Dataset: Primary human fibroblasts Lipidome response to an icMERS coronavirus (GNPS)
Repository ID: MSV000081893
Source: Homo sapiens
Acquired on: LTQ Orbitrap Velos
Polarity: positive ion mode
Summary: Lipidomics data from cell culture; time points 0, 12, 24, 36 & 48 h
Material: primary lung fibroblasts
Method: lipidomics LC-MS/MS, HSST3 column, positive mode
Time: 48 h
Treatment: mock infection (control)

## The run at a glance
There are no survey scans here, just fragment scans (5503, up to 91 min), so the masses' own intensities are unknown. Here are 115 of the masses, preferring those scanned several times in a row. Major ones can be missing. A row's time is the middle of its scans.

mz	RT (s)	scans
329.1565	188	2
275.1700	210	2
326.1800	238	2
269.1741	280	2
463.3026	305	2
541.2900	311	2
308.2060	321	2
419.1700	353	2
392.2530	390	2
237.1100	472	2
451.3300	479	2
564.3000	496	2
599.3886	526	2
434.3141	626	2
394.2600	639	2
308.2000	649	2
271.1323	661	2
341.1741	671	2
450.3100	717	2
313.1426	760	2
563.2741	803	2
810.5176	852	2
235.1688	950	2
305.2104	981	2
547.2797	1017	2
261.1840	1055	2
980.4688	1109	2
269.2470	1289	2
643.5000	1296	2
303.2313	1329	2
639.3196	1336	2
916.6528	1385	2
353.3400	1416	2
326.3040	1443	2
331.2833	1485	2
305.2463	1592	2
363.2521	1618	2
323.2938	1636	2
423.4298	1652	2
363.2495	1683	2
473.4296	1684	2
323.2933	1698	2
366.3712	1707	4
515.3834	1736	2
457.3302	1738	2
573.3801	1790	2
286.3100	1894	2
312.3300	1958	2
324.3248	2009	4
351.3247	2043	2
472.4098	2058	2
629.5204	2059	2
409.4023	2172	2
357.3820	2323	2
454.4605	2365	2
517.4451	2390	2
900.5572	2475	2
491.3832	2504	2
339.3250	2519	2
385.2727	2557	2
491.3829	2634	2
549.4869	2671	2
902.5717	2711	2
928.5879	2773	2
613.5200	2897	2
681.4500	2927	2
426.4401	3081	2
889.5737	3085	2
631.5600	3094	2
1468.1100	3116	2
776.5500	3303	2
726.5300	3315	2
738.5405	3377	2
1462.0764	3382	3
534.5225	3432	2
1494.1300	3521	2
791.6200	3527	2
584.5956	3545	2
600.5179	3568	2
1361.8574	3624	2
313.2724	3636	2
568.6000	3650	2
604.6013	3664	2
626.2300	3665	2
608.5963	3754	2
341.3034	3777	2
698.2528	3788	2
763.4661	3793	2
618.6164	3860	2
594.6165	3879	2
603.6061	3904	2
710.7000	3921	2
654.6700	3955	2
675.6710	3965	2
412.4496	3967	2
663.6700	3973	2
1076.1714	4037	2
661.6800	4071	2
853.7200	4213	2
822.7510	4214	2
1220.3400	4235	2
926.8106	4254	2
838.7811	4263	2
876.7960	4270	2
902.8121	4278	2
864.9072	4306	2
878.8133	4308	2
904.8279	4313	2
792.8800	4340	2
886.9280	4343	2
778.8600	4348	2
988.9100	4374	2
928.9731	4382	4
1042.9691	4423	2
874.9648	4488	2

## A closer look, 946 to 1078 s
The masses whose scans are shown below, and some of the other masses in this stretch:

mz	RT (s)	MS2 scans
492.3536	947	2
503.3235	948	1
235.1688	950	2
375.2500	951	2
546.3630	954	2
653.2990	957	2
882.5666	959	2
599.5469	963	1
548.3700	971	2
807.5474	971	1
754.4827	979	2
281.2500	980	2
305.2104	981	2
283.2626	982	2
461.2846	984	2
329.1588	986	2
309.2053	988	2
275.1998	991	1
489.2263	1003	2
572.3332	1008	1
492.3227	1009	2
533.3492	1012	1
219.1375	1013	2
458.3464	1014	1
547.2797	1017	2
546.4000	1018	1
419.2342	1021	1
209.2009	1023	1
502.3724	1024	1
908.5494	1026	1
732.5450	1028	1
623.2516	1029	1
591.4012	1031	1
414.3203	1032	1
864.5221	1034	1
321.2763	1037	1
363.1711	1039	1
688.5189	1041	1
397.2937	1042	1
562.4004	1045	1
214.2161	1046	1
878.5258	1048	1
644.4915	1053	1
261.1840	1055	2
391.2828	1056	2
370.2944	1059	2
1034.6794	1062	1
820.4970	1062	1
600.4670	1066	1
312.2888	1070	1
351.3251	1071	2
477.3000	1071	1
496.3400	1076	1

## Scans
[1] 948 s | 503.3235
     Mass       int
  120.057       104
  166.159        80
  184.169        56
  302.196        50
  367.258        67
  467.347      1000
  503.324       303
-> Neutral losses: HCl to 467.347. By mass alone: 166.159 C11H20N+. No formula scored well. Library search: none.

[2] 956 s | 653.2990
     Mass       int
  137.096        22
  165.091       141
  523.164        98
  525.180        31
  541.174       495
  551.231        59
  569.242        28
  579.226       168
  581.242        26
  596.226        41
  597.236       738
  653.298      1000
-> Level 4: C29H48O16 | [M+H]+.

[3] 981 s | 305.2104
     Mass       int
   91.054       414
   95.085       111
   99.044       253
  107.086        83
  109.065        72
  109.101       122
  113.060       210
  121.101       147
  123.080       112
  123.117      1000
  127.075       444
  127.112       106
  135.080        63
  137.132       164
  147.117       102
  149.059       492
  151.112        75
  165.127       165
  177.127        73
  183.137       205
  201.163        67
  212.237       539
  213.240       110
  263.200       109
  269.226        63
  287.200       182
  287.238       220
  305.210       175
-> Ion C19H29O3+, likely [M+H]+ of C19H28O3; structure open. Confidence 0.92.

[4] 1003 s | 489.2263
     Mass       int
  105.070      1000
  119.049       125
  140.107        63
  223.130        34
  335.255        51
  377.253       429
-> By mass alone: 140.107 C8H14NO+, 105.070 C8H9+. No formula scored well. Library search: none.

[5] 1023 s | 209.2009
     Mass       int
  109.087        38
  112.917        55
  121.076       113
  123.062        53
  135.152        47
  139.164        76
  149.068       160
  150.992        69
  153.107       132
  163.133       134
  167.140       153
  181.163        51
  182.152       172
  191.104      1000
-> No formula scored well. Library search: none.

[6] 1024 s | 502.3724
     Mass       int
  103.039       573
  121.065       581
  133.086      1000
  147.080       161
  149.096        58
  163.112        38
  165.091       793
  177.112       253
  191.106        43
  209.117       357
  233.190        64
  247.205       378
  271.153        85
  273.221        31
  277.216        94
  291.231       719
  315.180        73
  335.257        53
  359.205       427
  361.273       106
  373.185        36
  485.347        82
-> [M+NH4]+ of C27H48O7; a weak lead is CCCCCCCCCc1ccc(OCCOCCOCCOCCOCCOCCO)cc1 or something close to it. Confidence 0.51.
Candidates for C27H48O7 [M+NH4]+, with the chance of each: 0.32 CCCCCCCCCc1ccc(OCCOCCOCCOCCOCCOCCO)cc1; 0.29 CCCCCCC(C)(C)c1ccc(OCCOCCOCCOCCOCCOCCO)cc1; 0.04 CCC(C)CCC(CC)c1ccc(OCCOCCOCCOCCOCCOCCO)cc1; 0.35 other

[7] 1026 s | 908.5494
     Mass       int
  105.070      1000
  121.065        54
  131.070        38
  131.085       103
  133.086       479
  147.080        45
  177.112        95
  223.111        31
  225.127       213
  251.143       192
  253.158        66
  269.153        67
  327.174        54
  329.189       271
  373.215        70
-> By mass alone: 131.085 C10H11+, 121.065 C8H9O+, 105.070 C8H9+. No formula scored well. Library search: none.

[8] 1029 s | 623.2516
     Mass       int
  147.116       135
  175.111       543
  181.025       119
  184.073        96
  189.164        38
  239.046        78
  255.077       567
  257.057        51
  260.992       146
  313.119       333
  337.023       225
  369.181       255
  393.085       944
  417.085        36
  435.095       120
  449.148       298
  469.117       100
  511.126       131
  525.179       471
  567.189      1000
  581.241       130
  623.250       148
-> Neutral losses: C2H2O to 581.241, C4H8 to 567.189. By mass alone: 147.116 C11H15+. Ranked ion formulas (unconfirmed): C31H45O9P2+, score 0.12. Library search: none.

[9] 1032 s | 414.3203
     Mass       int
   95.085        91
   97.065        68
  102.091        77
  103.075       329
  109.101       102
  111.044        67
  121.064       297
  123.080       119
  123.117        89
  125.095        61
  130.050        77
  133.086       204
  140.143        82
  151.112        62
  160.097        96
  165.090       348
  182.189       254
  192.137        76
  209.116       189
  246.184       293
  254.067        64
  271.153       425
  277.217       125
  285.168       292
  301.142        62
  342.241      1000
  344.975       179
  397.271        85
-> The ion is C23H44NO5+. Confidence 0.93.

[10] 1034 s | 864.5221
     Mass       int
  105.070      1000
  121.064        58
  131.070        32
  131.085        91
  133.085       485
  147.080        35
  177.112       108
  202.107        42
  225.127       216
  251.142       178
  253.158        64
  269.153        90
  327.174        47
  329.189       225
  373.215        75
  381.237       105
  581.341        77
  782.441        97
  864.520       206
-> By mass alone: 131.085 C10H11+, 105.070 C8H9+. No formula scored well. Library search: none.

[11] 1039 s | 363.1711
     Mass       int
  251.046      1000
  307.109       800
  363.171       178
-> Neutral losses: C4H8 to 307.109. Ion C20H28O4P+, likely [M+H]+ of C20H27O4P; structure open. Confidence 0.72. Class: Organic phosphoric acids and derivatives.
Candidates for C20H27O4P [M+H]+, with the chance of each: 0.28 bis(4-tert-butylphenyl) hydrogen phosphate, CC(C)(C)c1ccc(OP(=O)(O)Oc2ccc(C(C)(C)C)cc2)cc1; 0.08 bis(2-tert-butylphenyl) hydrogen phosphate, CC(C)(C)c1ccccc1OP(=O)(O)Oc1ccccc1C(C)(C)C; 0.64 other

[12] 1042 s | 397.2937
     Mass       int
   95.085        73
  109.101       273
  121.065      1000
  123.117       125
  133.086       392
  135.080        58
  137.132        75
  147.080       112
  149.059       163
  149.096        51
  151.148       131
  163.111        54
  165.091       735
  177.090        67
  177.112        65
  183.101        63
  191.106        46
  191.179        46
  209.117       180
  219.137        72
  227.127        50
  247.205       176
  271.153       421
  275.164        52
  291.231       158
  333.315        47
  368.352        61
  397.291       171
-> [M+H]+ of C23H40O5; a weak lead is nonoxynol 4, CCCCCCCCCc1ccc(OCCOCCOCCOCCO)cc1 or something close to it. Confidence 0.51.
Candidates for C23H40O5 [M+H]+, with the chance of each: 0.05 nonoxynol 4, CCCCCCCCCc1ccc(OCCOCCOCCOCCO)cc1; 0.05 CCCCCCC(C)(C)c1ccc(OCCOCCOCCOCCO)cc1; 0.90 other

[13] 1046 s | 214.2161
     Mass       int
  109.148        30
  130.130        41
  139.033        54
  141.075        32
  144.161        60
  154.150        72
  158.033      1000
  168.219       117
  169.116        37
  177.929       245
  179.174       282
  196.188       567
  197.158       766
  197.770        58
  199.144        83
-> Ion formula probably C13H28NO+. This scan alone may not settle the call. Much of the strong signal is not assigned to this ion.

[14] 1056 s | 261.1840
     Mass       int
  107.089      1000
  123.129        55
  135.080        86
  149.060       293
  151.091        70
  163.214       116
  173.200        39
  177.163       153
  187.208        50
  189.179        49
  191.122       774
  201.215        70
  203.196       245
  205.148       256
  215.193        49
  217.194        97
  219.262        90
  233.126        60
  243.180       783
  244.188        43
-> The ion is C17H25O2+. This scan alone may not settle the call. Much of the strong signal is not assigned to this ion.

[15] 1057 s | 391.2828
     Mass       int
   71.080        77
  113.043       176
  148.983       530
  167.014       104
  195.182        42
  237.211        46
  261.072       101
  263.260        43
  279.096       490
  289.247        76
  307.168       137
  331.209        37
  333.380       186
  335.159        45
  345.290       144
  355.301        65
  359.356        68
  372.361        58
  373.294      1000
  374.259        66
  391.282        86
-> Ion formula probably C24H39O4+. This scan alone may not settle the call. Much of the strong signal is not assigned to this ion.

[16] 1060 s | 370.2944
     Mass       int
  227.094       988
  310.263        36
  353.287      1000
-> Ion formula probably C21H40NO4+. Much of the strong signal is not assigned to this ion.

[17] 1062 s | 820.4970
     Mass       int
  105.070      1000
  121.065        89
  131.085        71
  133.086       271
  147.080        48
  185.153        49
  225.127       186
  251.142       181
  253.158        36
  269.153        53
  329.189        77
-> By mass alone: 131.085 C10H11+, 105.070 C8H9+. No formula scored well. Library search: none.

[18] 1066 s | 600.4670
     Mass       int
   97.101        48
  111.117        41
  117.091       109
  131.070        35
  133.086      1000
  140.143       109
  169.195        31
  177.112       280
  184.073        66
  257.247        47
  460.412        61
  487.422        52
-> [M+NH4]+ of C30H62O10; a weak lead is Polidocanol, CCCCCCCCCCCCOCCOCCOCCOCCOCCOCCOCCOCCOCCO or something close to it. Confidence 0.57.

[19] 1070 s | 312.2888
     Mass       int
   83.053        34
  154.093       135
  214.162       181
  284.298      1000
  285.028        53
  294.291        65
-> Ion formula probably C19H38NO2+.

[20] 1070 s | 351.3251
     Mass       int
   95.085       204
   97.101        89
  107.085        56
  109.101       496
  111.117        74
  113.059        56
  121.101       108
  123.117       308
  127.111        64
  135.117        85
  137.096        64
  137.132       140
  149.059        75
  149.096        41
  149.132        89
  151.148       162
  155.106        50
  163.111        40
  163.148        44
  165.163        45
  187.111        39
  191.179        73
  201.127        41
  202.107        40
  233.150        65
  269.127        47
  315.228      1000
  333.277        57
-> Ion C23H43O2+, likely [M+H]+ of C23H42O2; structure open. Confidence 0.80.

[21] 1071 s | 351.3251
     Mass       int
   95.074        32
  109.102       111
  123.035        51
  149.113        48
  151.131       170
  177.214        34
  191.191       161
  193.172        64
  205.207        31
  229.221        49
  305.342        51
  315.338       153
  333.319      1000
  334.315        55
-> Ion formula probably C23H43O2+. This scan alone may not settle the call.

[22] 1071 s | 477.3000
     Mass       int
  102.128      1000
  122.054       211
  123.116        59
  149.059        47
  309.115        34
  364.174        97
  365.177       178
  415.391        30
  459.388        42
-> By mass alone: 123.116 C9H15+, 102.128 C6H16N+. No formula scored well. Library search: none.

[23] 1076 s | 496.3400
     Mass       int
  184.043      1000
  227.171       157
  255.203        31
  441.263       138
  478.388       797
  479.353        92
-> Ion formula probably C24H51NO7P+. This scan alone may not settle the call. Much of the strong signal is not assigned to this ion.

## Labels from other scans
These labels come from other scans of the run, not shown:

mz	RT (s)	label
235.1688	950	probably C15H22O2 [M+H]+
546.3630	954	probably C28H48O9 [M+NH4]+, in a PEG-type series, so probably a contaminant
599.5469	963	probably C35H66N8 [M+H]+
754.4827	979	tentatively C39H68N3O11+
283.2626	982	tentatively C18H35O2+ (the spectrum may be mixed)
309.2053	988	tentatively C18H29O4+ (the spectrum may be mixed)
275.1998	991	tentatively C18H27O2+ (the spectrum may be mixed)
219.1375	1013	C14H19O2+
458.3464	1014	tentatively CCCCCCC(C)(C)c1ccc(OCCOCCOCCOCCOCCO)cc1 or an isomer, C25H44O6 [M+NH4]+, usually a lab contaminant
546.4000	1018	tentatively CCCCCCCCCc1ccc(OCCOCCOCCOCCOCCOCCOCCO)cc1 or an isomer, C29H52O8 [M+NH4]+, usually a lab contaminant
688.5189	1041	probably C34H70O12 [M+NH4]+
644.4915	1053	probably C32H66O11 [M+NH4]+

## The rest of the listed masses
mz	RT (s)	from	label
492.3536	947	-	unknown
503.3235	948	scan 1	unknown
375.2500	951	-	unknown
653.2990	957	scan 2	probably C29H48O16 [M+H]+
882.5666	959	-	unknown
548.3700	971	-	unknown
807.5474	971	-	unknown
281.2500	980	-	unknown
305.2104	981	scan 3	probably C19H28O3 [M+H]+
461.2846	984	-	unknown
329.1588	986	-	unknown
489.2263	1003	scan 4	unknown
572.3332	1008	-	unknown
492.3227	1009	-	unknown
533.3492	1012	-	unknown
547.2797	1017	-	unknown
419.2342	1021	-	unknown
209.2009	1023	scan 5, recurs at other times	unknown (perhaps background, or a peak's tail)
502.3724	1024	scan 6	tentatively CCCCCCCCCc1ccc(OCCOCCOCCOCCOCCOCCO)cc1 or an isomer, C27H48O7 [M+NH4]+, usually a lab contaminant
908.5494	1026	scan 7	unknown
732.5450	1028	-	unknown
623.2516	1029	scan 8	unknown
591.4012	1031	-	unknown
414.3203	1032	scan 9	C23H44NO5+, in a PEG-type series, so probably a contaminant
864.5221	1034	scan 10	unknown
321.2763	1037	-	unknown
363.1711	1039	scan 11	probably C20H27O4P [M+H]+
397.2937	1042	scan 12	tentatively nonoxynol 4 or an isomer, C23H40O5 [M+H]+, usually a lab contaminant
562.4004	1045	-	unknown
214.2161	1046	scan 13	tentatively C13H28NO+ (the spectrum may be mixed)
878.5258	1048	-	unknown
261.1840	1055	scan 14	probably C17H25O2+ (the spectrum may be mixed)
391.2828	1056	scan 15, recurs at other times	tentatively C24H39O4+ (the spectrum may be mixed) (perhaps background, or a peak's tail)
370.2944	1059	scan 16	tentatively C21H40NO4+ (the spectrum may be mixed), in a PEG-type series, so probably a contaminant
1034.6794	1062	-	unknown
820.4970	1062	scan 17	unknown
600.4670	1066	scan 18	tentatively Polidocanol or an isomer, C30H62O10 [M+NH4]+, usually a lab contaminant
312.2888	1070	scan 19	tentatively C19H38NO2+
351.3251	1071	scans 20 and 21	probably C23H42O2 [M+H]+
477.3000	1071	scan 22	unknown
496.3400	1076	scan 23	tentatively C24H51NO7P+ (the spectrum may be mixed)